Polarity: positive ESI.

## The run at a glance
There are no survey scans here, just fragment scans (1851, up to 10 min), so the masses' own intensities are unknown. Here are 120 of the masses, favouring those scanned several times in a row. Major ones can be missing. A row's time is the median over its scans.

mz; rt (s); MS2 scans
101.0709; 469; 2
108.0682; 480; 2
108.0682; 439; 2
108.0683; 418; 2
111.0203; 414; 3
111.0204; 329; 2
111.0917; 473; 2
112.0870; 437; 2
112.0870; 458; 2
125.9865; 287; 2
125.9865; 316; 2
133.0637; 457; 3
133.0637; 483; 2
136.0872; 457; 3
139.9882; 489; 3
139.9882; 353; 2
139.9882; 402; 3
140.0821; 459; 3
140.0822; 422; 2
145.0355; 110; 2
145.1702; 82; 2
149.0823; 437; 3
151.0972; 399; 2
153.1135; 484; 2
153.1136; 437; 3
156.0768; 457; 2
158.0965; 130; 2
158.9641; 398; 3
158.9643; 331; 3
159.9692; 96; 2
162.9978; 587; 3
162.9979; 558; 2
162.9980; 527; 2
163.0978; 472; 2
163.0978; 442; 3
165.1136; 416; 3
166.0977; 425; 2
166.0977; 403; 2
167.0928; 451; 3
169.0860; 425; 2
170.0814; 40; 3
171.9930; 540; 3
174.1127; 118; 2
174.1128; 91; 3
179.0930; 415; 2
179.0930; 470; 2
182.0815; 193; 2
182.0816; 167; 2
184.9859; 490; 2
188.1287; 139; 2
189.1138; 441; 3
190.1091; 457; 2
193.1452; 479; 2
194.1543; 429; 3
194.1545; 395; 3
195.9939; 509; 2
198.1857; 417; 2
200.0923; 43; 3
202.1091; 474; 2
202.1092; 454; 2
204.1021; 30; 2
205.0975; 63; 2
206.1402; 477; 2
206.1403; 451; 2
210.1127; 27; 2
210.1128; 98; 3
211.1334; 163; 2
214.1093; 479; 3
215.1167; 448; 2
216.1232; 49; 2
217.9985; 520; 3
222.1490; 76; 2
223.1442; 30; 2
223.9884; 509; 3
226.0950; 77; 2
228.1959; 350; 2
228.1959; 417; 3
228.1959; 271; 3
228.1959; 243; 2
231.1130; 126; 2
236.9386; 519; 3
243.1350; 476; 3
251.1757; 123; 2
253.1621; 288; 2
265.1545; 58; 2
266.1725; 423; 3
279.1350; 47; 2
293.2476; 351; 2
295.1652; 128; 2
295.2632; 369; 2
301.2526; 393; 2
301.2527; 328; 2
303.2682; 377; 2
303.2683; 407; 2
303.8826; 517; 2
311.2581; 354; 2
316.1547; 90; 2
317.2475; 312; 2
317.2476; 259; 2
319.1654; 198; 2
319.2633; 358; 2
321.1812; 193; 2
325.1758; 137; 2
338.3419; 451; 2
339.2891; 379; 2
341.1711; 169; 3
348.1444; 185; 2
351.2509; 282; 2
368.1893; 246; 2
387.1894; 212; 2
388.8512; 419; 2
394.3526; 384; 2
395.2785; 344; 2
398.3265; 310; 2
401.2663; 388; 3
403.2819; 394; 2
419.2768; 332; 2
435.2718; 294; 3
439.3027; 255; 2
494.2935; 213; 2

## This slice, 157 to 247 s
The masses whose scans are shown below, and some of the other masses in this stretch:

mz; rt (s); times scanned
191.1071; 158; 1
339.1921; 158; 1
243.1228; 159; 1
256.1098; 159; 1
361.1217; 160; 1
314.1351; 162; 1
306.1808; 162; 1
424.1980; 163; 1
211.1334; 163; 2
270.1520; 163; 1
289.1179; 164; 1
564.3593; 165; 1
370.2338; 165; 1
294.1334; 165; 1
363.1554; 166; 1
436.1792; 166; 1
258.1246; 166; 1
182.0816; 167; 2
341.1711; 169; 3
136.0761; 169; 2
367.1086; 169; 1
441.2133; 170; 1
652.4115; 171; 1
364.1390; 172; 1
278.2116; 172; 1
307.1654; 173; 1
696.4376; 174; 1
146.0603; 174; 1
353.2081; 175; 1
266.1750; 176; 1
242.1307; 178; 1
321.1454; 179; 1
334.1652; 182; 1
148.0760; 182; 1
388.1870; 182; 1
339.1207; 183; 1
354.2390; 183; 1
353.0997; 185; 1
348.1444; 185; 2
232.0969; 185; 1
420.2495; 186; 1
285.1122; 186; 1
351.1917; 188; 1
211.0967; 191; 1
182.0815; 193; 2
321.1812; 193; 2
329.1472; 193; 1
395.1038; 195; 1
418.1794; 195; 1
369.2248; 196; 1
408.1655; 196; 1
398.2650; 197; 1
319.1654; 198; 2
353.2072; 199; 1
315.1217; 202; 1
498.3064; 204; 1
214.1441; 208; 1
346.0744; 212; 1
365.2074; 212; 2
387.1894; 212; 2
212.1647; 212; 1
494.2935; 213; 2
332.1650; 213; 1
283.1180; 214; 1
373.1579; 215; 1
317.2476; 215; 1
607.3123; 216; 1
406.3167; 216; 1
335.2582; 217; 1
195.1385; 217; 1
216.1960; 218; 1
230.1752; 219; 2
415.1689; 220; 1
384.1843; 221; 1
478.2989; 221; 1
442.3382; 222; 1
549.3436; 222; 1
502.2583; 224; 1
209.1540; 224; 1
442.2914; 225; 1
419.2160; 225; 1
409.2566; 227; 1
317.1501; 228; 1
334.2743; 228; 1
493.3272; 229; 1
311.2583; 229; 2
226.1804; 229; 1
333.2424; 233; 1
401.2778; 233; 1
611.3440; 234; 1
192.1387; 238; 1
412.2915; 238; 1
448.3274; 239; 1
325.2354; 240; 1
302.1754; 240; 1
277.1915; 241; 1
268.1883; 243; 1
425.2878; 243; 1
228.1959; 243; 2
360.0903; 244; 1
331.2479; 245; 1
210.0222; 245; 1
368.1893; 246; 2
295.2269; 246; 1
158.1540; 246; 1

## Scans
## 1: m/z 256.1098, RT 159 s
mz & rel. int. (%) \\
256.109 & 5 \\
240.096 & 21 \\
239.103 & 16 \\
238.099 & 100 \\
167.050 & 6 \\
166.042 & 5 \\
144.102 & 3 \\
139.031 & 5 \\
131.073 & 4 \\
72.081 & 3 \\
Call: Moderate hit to Radafaxine, CC1NC(C)(C)COC1(O)c1cccc(Cl)c1; C13H18ClNO2 as [M+H]+. The formula is firmer than the structure. Could also be hydroxybupropion (CC(NC(C)(C)CO)C(=O)c1cccc(Cl)c1).

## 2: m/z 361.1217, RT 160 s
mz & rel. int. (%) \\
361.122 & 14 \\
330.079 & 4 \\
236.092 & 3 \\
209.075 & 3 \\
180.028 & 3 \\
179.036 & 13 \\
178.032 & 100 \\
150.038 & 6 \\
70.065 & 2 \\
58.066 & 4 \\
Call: C18H21N2O4S+; most likely C18H20N2O4S as [M+H]+. No structure assigned. Confidence 0.96.

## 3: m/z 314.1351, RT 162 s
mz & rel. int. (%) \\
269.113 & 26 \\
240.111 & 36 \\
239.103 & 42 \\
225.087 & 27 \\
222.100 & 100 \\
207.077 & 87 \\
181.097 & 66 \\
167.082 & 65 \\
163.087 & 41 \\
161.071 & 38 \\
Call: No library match. Formula candidates: C13H20N3O6+, score 0.55. The first would be C13H19N3O6 as [M+H]+. Neutral losses: CH3NO to 269.113, C2H5NO2 to 239.103. By mass alone: 167.082 C8H11N2O2+.

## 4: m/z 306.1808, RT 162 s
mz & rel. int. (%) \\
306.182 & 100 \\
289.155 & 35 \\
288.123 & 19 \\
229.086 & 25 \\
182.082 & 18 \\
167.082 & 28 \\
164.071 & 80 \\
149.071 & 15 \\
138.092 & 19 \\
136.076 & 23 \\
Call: Tentative composition C16H24N3O3+. Confidence 0.68.

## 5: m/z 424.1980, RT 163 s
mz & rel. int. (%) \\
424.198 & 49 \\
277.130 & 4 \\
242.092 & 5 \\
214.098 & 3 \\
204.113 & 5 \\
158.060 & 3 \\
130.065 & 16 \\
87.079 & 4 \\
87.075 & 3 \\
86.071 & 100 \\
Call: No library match. Formula candidates: C22H26N5O4+, score 0.76. The first would be C22H25N5O4 as [M+H]+. By mass alone: 130.065 C9H8N+, 86.071 C3H8N3+. Possible markers: 130.065 (indole methylene).

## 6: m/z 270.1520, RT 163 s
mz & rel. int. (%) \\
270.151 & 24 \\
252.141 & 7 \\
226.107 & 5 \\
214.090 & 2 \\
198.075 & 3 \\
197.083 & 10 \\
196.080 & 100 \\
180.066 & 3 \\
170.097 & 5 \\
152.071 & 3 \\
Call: C14H24NO2S+; most likely C14H23NO2S as [M+H]+. No structure assigned. Confidence 0.98.
Structure candidates for C14H23NO2S [M+H]+, most likely first:
0.13 CSc1cc(C(O)C(C)NC(C)(C)C)ccc1O (in silico)
0.87 other

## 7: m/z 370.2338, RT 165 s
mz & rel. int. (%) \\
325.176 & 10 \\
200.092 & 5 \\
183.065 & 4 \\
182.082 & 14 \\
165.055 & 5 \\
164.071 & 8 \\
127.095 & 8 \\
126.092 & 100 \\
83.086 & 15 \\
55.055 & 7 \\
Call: Tentative composition C18H32N3O5+. Another ion of the same compound would help confirm this. Confidence 0.61.

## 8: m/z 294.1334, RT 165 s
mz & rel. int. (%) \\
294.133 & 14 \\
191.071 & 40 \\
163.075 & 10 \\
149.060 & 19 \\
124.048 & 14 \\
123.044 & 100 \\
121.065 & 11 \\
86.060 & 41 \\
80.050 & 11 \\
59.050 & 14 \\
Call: Composition C15H20NO5+; not identified further. Confidence 0.99.

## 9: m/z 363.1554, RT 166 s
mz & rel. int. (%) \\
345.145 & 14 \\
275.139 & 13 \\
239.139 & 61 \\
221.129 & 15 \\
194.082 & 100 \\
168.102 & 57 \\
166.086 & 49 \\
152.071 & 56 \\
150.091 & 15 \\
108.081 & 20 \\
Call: Tentative composition C18H23N2O6+. Confidence 0.84.

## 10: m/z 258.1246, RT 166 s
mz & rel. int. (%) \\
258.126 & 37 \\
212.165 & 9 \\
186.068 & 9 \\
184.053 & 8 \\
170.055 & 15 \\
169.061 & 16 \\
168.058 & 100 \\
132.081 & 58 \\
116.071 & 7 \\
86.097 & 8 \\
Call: Tentative composition C13H21ClNO2+. A better scan would help confirm this. Confidence 0.68.
Structure candidates for C13H20ClNO2 [M+H]+, most likely first:
0.16 CC(NC(C)(C)CO)C(O)c1ccc(Cl)cc1
0.09 CC(NC(C)(C)CO)C(O)c1cccc(Cl)c1
0.75 other

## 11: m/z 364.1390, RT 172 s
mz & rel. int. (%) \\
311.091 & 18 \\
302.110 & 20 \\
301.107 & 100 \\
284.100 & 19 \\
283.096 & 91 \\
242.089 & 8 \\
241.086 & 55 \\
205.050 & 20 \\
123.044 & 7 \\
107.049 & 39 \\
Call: C18H22NO7+; most likely C18H18O7 as [M+NH4]+. No structure assigned. Confidence 0.99.

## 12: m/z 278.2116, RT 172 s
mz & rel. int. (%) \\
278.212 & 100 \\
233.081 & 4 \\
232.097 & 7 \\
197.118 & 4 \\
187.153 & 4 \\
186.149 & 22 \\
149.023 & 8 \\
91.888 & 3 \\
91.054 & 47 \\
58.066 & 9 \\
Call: C17H28NO2+; most likely C17H28NO2 as [M]+. No structure assigned. Confidence 0.82.
Structure candidates for C17H28NO2 [M]+, most likely first:
0.24 C[N+](C)(CCCCCCCC(=O)O)Cc1ccccc1 (in silico)
0.76 other

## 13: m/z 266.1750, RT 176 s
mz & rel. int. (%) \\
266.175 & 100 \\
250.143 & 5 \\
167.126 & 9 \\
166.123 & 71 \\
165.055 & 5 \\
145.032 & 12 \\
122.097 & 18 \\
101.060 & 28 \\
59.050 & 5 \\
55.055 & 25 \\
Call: Composition C15H24NO3+; not identified further. Confidence 0.96.

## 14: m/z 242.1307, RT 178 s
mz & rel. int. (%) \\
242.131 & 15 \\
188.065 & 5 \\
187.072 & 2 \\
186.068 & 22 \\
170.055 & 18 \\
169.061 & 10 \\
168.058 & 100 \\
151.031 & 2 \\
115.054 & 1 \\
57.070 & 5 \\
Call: Best structure, with high confidence: threo-Dihydrobupropion, CC(NC(C)(C)C)C(O)c1cccc(Cl)c1 (C13H20ClNO, [M+H]+). Confidence 0.96. Class: Benzene and substituted derivatives.
Structure candidates for C13H20ClNO [M+H]+, most likely first:
0.96 threo-Dihydrobupropion, CC(NC(C)(C)C)C(O)c1cccc(Cl)c1
0.04 other

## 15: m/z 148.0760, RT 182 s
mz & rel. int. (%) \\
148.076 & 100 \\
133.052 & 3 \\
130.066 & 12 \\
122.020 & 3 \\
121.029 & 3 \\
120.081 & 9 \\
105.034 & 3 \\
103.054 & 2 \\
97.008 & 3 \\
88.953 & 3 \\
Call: C9H10NO+; most likely C9H9NO as [M+H]+. No structure assigned. Confidence 0.89.
Structure candidates for C9H9NO [M+H]+, most likely first:
0.20 3-methyl-1H-indol-2-ol, Cc1c(O)[nH]c2ccccc12
0.80 other

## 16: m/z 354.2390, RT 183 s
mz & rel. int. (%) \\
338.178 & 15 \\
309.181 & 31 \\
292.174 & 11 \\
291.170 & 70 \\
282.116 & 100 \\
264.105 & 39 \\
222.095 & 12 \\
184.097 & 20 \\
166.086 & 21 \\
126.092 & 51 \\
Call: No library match. Formula: undetermined. Neutral losses: C2H7N to 309.181. By mass alone: 126.092 C7H12NO+.

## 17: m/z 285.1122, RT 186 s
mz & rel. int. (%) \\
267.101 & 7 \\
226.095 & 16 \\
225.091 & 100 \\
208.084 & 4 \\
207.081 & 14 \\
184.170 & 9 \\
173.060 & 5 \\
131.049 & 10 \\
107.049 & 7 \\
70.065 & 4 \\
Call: C17H17O4+; most likely C17H16O4 as [M+H]+. No structure assigned. Confidence 0.87.

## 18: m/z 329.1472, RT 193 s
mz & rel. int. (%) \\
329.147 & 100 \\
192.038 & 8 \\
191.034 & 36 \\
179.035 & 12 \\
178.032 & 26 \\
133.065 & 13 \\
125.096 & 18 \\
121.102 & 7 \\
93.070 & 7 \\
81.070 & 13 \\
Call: Composition C16H22N2NaO4+; not identified further. Another ion of the same compound would help confirm this. Confidence 0.95.

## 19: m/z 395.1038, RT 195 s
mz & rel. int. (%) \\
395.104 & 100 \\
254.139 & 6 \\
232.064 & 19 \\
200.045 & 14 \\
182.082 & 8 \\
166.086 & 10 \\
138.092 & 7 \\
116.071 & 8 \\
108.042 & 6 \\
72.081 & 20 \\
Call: Tentative composition C19H20N2NaO4S+. Confidence 0.57.

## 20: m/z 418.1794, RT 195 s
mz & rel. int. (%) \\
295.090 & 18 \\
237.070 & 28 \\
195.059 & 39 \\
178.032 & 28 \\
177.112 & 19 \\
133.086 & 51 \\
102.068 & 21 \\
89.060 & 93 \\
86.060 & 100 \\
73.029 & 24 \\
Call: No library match. Formula: undetermined. By mass alone: 133.086 C6H13O3+, 89.060 C4H9O2+, 86.060 C4H8NO+, 73.029 C3H5O2+. Possible markers: 133.086 (polyethylene glycol unit), 89.060 (polyethylene glycol unit).

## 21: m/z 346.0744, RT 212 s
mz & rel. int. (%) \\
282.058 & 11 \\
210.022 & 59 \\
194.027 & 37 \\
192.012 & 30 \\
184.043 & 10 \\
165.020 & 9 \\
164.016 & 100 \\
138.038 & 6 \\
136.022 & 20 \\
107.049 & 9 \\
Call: Tentatively O=C(O)CN1C(=O)C(O)C(c2ccc(O)cc2)Sc2ccccc21 (C17H15NO5S, [M+H]+). Confidence 0.67.
Structure candidates for C17H15NO5S [M+H]+, most likely first:
0.67 O=C(O)CN1C(=O)C(O)C(c2ccc(O)cc2)Sc2ccccc21
0.33 other

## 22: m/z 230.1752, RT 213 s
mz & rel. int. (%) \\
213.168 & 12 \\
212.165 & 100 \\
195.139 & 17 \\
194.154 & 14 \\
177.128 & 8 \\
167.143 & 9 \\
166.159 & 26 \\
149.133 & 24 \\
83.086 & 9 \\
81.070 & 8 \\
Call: C12H24NO3+; most likely C12H23NO3 as [M+H]+. No structure assigned. Confidence 0.96. Class: Fatty Acyls.
Structure candidates for C12H23NO3 [M+H]+, most likely first:
0.21 12-amino-12-oxododecanoic acid, NC(=O)CCCCCCCCCCC(=O)O (in silico)
0.79 other

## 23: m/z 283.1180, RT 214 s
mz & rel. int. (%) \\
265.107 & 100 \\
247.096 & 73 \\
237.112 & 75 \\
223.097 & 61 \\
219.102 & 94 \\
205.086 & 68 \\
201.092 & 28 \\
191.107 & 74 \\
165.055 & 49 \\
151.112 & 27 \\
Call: C14H19O6+; most likely C14H18O6 as [M+H]+. No structure assigned. Confidence 0.95.

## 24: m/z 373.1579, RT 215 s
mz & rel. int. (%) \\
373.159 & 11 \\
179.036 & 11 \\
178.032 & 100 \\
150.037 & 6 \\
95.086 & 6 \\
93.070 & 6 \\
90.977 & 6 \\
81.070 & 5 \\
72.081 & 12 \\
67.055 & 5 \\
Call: Best structure, with high confidence: Desacetyldiltiazem, COc1ccc(C2Sc3ccccc3N(CCN(C)C)C(=O)C2O)cc1 (C20H24N2O3S, [M+H]+). Confidence 0.94. Class: Benzothiazepines.
Structure candidates for C20H24N2O3S [M+H]+, most likely first:
0.94 Desacetyldiltiazem, COc1ccc(C2Sc3ccccc3N(CCN(C)C)C(=O)C2O)cc1
0.06 other

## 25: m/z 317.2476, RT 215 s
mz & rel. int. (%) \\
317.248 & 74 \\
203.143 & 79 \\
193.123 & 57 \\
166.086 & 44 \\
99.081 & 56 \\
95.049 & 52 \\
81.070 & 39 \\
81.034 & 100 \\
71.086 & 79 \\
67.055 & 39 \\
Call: Composition C21H33O2+; not identified further. Confidence 0.99.

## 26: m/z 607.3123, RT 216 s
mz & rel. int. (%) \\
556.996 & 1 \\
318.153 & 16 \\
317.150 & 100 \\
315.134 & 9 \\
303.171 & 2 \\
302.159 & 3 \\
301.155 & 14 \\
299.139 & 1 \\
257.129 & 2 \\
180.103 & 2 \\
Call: Composition C33H43N4O7+; not identified further. Confidence 0.99. Class: Tetrapyrroles and derivatives.

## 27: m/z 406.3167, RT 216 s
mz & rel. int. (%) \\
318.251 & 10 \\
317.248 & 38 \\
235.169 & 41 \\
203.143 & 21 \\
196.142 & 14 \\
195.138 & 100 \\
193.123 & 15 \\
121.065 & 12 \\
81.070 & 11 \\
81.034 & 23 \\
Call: C21H44NO6+; most likely C21H40O6 as [M+NH4]+. No structure assigned. Confidence 0.93.

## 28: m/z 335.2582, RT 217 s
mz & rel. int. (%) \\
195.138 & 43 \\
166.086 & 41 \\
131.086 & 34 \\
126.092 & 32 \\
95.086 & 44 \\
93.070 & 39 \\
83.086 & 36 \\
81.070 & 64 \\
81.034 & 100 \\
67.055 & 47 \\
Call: Composition C21H35O3+; not identified further. Confidence 0.99.

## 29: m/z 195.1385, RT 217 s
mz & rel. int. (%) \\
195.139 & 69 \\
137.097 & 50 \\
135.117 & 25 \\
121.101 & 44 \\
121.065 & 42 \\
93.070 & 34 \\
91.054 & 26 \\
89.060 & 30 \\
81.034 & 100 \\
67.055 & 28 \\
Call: Composition C12H19O2+; not identified further. Confidence 1.00.

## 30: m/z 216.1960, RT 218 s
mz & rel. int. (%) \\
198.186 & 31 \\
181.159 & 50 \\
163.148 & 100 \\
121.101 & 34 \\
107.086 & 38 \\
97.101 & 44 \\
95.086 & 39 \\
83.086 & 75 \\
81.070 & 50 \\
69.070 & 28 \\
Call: Composition C12H26NO2+; not identified further. Confidence 1.00.

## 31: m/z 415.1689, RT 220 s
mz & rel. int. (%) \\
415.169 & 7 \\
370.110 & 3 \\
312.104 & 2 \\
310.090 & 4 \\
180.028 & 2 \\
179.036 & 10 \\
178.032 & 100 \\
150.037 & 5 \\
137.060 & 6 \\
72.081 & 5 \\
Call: Level 2: Diltiazem | C22H26N2O4S | [M+H]+ | COc1ccc(C2Sc3ccccc3N(CCN(C)C)C(=O)C2OC(C)=O)cc1

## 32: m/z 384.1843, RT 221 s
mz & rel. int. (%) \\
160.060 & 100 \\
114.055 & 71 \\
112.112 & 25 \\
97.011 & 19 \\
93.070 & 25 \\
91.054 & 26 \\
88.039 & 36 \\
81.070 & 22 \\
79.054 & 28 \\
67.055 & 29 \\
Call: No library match. Formula candidates: C19H30NO5S+, score 0.88. The first would be C19H29NO5S as [M+H]+. By mass alone: 114.055 C5H8NO2+, 91.054 C7H7+, 88.039 C3H6NO2+, 79.054 C6H7+, 67.055 C5H7+. Possible markers: 91.054 (benzyl or tropylium).

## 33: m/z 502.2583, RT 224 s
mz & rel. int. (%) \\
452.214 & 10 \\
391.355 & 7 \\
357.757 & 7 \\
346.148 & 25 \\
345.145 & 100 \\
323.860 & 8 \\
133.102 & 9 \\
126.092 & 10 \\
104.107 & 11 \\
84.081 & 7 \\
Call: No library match. Formula: undetermined. By mass alone: 133.102 C10H13+, 126.092 C7H12NO+, 104.107 C5H14NO+, 84.081 C5H10N+.

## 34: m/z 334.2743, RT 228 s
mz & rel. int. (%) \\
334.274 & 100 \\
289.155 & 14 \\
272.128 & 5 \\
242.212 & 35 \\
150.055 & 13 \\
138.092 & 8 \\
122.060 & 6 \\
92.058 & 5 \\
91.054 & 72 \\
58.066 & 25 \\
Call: C21H36NO2+; most likely C21H36NO2 as [M]+. No structure assigned. Confidence 0.93.
Structure candidates for C21H36NO2 [M]+, most likely first:
0.20 C[N+](C)(CCCCCCCCCCCC(=O)O)Cc1ccccc1 (in silico)
0.80 other

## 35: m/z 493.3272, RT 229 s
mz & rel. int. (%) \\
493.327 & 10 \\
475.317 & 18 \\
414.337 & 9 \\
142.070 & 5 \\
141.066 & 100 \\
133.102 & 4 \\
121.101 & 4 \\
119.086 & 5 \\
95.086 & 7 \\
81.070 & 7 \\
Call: Tentative composition C27H45N2O6+. Confidence 0.86.

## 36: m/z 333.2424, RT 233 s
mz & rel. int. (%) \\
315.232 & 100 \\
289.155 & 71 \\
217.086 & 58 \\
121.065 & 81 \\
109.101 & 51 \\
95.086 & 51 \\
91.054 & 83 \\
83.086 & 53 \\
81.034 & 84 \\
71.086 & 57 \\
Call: Composition C21H33O3+; not identified further. Confidence 0.99.

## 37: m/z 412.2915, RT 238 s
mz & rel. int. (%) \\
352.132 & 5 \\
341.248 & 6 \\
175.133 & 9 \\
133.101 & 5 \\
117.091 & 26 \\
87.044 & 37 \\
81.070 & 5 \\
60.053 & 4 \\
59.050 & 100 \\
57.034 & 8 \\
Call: Tentative composition C19H42NO8+. Confidence 0.66.
Structure candidates for C19H38O8 [M+NH4]+, most likely first:
0.10 CC(COC(C)COC(C)COC(C)COC(C)COC(C)CO)OC=O (in silico)
0.06 CC(O)COC(C)COC(C)COC(C)COC(C)COC(C)COC=O (in silico)
0.84 other

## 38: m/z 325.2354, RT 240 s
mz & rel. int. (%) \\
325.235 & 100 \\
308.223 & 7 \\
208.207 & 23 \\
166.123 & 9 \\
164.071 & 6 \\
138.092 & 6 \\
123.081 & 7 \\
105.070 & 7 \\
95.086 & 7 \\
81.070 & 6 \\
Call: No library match. Formula: undetermined. By mass alone: 123.081 C8H11O+, 105.070 C8H9+, 95.086 C7H11+, 81.070 C6H9+.

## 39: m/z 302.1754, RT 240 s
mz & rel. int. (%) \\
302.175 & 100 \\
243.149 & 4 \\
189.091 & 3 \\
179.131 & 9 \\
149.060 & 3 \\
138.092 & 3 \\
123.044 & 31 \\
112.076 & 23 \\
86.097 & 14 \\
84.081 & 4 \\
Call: C18H24NO3+; most likely C18H23NO3 as [M+H]+. No structure assigned. Confidence 0.94.
Structure candidates for C18H23NO3 [M+H]+, most likely first:
0.19 O=C(C=CC=CCCc1ccc(O)c(O)c1)N1CCCCC1 (in silico)
0.81 other

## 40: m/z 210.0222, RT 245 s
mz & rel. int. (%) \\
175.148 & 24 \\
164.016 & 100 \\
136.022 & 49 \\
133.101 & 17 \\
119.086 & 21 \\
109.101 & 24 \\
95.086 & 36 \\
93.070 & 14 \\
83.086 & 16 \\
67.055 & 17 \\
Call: Tentative composition C9H8NO3S+. Much of the strong signal is not assigned to this ion.

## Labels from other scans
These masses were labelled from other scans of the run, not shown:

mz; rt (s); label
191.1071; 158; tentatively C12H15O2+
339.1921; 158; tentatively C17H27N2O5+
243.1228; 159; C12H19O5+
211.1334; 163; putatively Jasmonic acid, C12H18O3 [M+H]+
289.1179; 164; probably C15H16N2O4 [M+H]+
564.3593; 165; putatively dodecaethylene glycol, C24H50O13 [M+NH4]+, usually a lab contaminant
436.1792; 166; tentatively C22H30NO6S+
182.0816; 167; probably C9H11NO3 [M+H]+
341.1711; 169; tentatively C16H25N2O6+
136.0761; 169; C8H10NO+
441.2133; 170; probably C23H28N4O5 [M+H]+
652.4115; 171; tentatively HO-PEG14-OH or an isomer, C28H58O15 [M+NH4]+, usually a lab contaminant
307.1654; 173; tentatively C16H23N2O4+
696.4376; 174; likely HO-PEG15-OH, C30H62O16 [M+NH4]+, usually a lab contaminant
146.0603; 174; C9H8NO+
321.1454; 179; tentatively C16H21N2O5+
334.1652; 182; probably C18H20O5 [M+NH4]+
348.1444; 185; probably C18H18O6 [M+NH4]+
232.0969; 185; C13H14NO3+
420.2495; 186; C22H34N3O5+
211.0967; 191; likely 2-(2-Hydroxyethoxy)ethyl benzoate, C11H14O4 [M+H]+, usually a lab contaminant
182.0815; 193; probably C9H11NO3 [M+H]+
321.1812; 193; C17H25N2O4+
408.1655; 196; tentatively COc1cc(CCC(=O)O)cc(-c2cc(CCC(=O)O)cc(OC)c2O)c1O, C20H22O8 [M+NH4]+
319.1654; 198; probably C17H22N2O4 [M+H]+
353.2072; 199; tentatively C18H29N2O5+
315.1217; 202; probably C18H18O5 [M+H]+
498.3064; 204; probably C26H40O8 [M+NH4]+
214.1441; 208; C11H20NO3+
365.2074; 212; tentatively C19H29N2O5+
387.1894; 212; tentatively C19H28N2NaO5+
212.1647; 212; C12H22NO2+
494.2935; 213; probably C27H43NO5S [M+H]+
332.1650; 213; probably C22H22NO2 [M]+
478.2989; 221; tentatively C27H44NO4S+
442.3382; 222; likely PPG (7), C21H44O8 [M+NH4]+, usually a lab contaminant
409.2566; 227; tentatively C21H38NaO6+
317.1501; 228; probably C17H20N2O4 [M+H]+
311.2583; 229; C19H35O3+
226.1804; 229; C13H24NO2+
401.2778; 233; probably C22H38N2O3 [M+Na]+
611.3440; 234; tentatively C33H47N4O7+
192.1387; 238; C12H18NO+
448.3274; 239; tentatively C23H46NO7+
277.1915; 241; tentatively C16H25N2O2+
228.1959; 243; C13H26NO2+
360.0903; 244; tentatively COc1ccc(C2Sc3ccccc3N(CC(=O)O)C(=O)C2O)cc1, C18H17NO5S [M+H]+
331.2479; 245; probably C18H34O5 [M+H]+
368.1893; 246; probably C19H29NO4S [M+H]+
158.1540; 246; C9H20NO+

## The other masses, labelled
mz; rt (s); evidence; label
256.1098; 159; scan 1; tentatively Radafaxine or an isomer, C13H18ClNO2 [M+H]+
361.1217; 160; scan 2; probably C18H20N2O4S [M+H]+
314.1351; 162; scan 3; unknown
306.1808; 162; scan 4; tentatively C16H24N3O3+
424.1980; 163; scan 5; unknown
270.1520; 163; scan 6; probably C14H23NO2S [M+H]+
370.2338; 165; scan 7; tentatively C18H32N3O5+
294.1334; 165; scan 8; C15H20NO5+
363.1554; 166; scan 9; tentatively C18H23N2O6+
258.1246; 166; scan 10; tentatively C13H21ClNO2+
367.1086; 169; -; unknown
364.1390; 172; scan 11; probably C18H18O7 [M+NH4]+
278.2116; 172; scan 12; probably C17H28NO2 [M]+
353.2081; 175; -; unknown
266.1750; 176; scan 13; C15H24NO3+
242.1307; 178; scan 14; threo-Dihydrobupropion, C13H20ClNO [M+H]+
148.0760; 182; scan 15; probably C9H9NO [M+H]+
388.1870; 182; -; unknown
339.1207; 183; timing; probably [M+Na]+ of the molecule that gives 334.1652 (C18H20O5)
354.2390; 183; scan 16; unknown
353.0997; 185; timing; probably [M+Na]+ of the molecule that gives 348.1444 (C18H18O6)
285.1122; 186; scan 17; probably C17H16O4 [M+H]+
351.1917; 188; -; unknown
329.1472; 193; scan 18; probably C16H22N2NaO4+
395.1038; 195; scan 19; tentatively C19H20N2NaO4S+
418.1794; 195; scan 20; unknown
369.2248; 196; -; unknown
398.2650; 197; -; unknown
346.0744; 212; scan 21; tentatively O=C(O)CN1C(=O)C(O)C(c2ccc(O)cc2)Sc2ccccc21, C17H15NO5S [M+H]+
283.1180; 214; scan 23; probably C14H18O6 [M+H]+
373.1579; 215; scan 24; Desacetyldiltiazem, C20H24N2O3S [M+H]+
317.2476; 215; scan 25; C21H33O2+
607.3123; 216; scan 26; C33H43N4O7+
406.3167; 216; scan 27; probably C21H40O6 [M+NH4]+
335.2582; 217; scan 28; C21H35O3+
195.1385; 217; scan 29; C12H19O2+
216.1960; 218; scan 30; C12H26NO2+
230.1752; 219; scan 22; probably C12H23NO3 [M+H]+
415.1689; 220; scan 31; putatively Diltiazem, C22H26N2O4S [M+H]+
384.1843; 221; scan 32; unknown
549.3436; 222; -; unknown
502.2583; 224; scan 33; unknown
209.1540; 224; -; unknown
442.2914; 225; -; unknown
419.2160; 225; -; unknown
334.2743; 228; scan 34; probably C21H36NO2 [M]+
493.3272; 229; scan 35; tentatively C27H45N2O6+
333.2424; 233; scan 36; C21H33O3+
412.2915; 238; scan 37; tentatively C19H42NO8+
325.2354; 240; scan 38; unknown
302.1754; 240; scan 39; probably C18H23NO3 [M+H]+
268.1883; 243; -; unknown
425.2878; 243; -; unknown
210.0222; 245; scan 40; tentatively C9H8NO3S+ (the spectrum may be mixed)
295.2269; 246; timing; probably [M+H-2H2O]+ of the molecule that gives 331.2479 (C18H34O5)

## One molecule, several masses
- At 182 s, 2 masses probably come from one molecule, C18H20O5: 334.1652 [M+NH4]+ and 339.1207 [M+Na]+.
- At 185 s, 2 masses probably come from one molecule, C18H18O6: 348.1444 [M+NH4]+ and 353.0997 [M+Na]+.
- At 245 s, 2 masses probably come from one molecule, C18H34O5: 331.2479 [M+H]+ and 295.2269 [M+H-2H2O]+.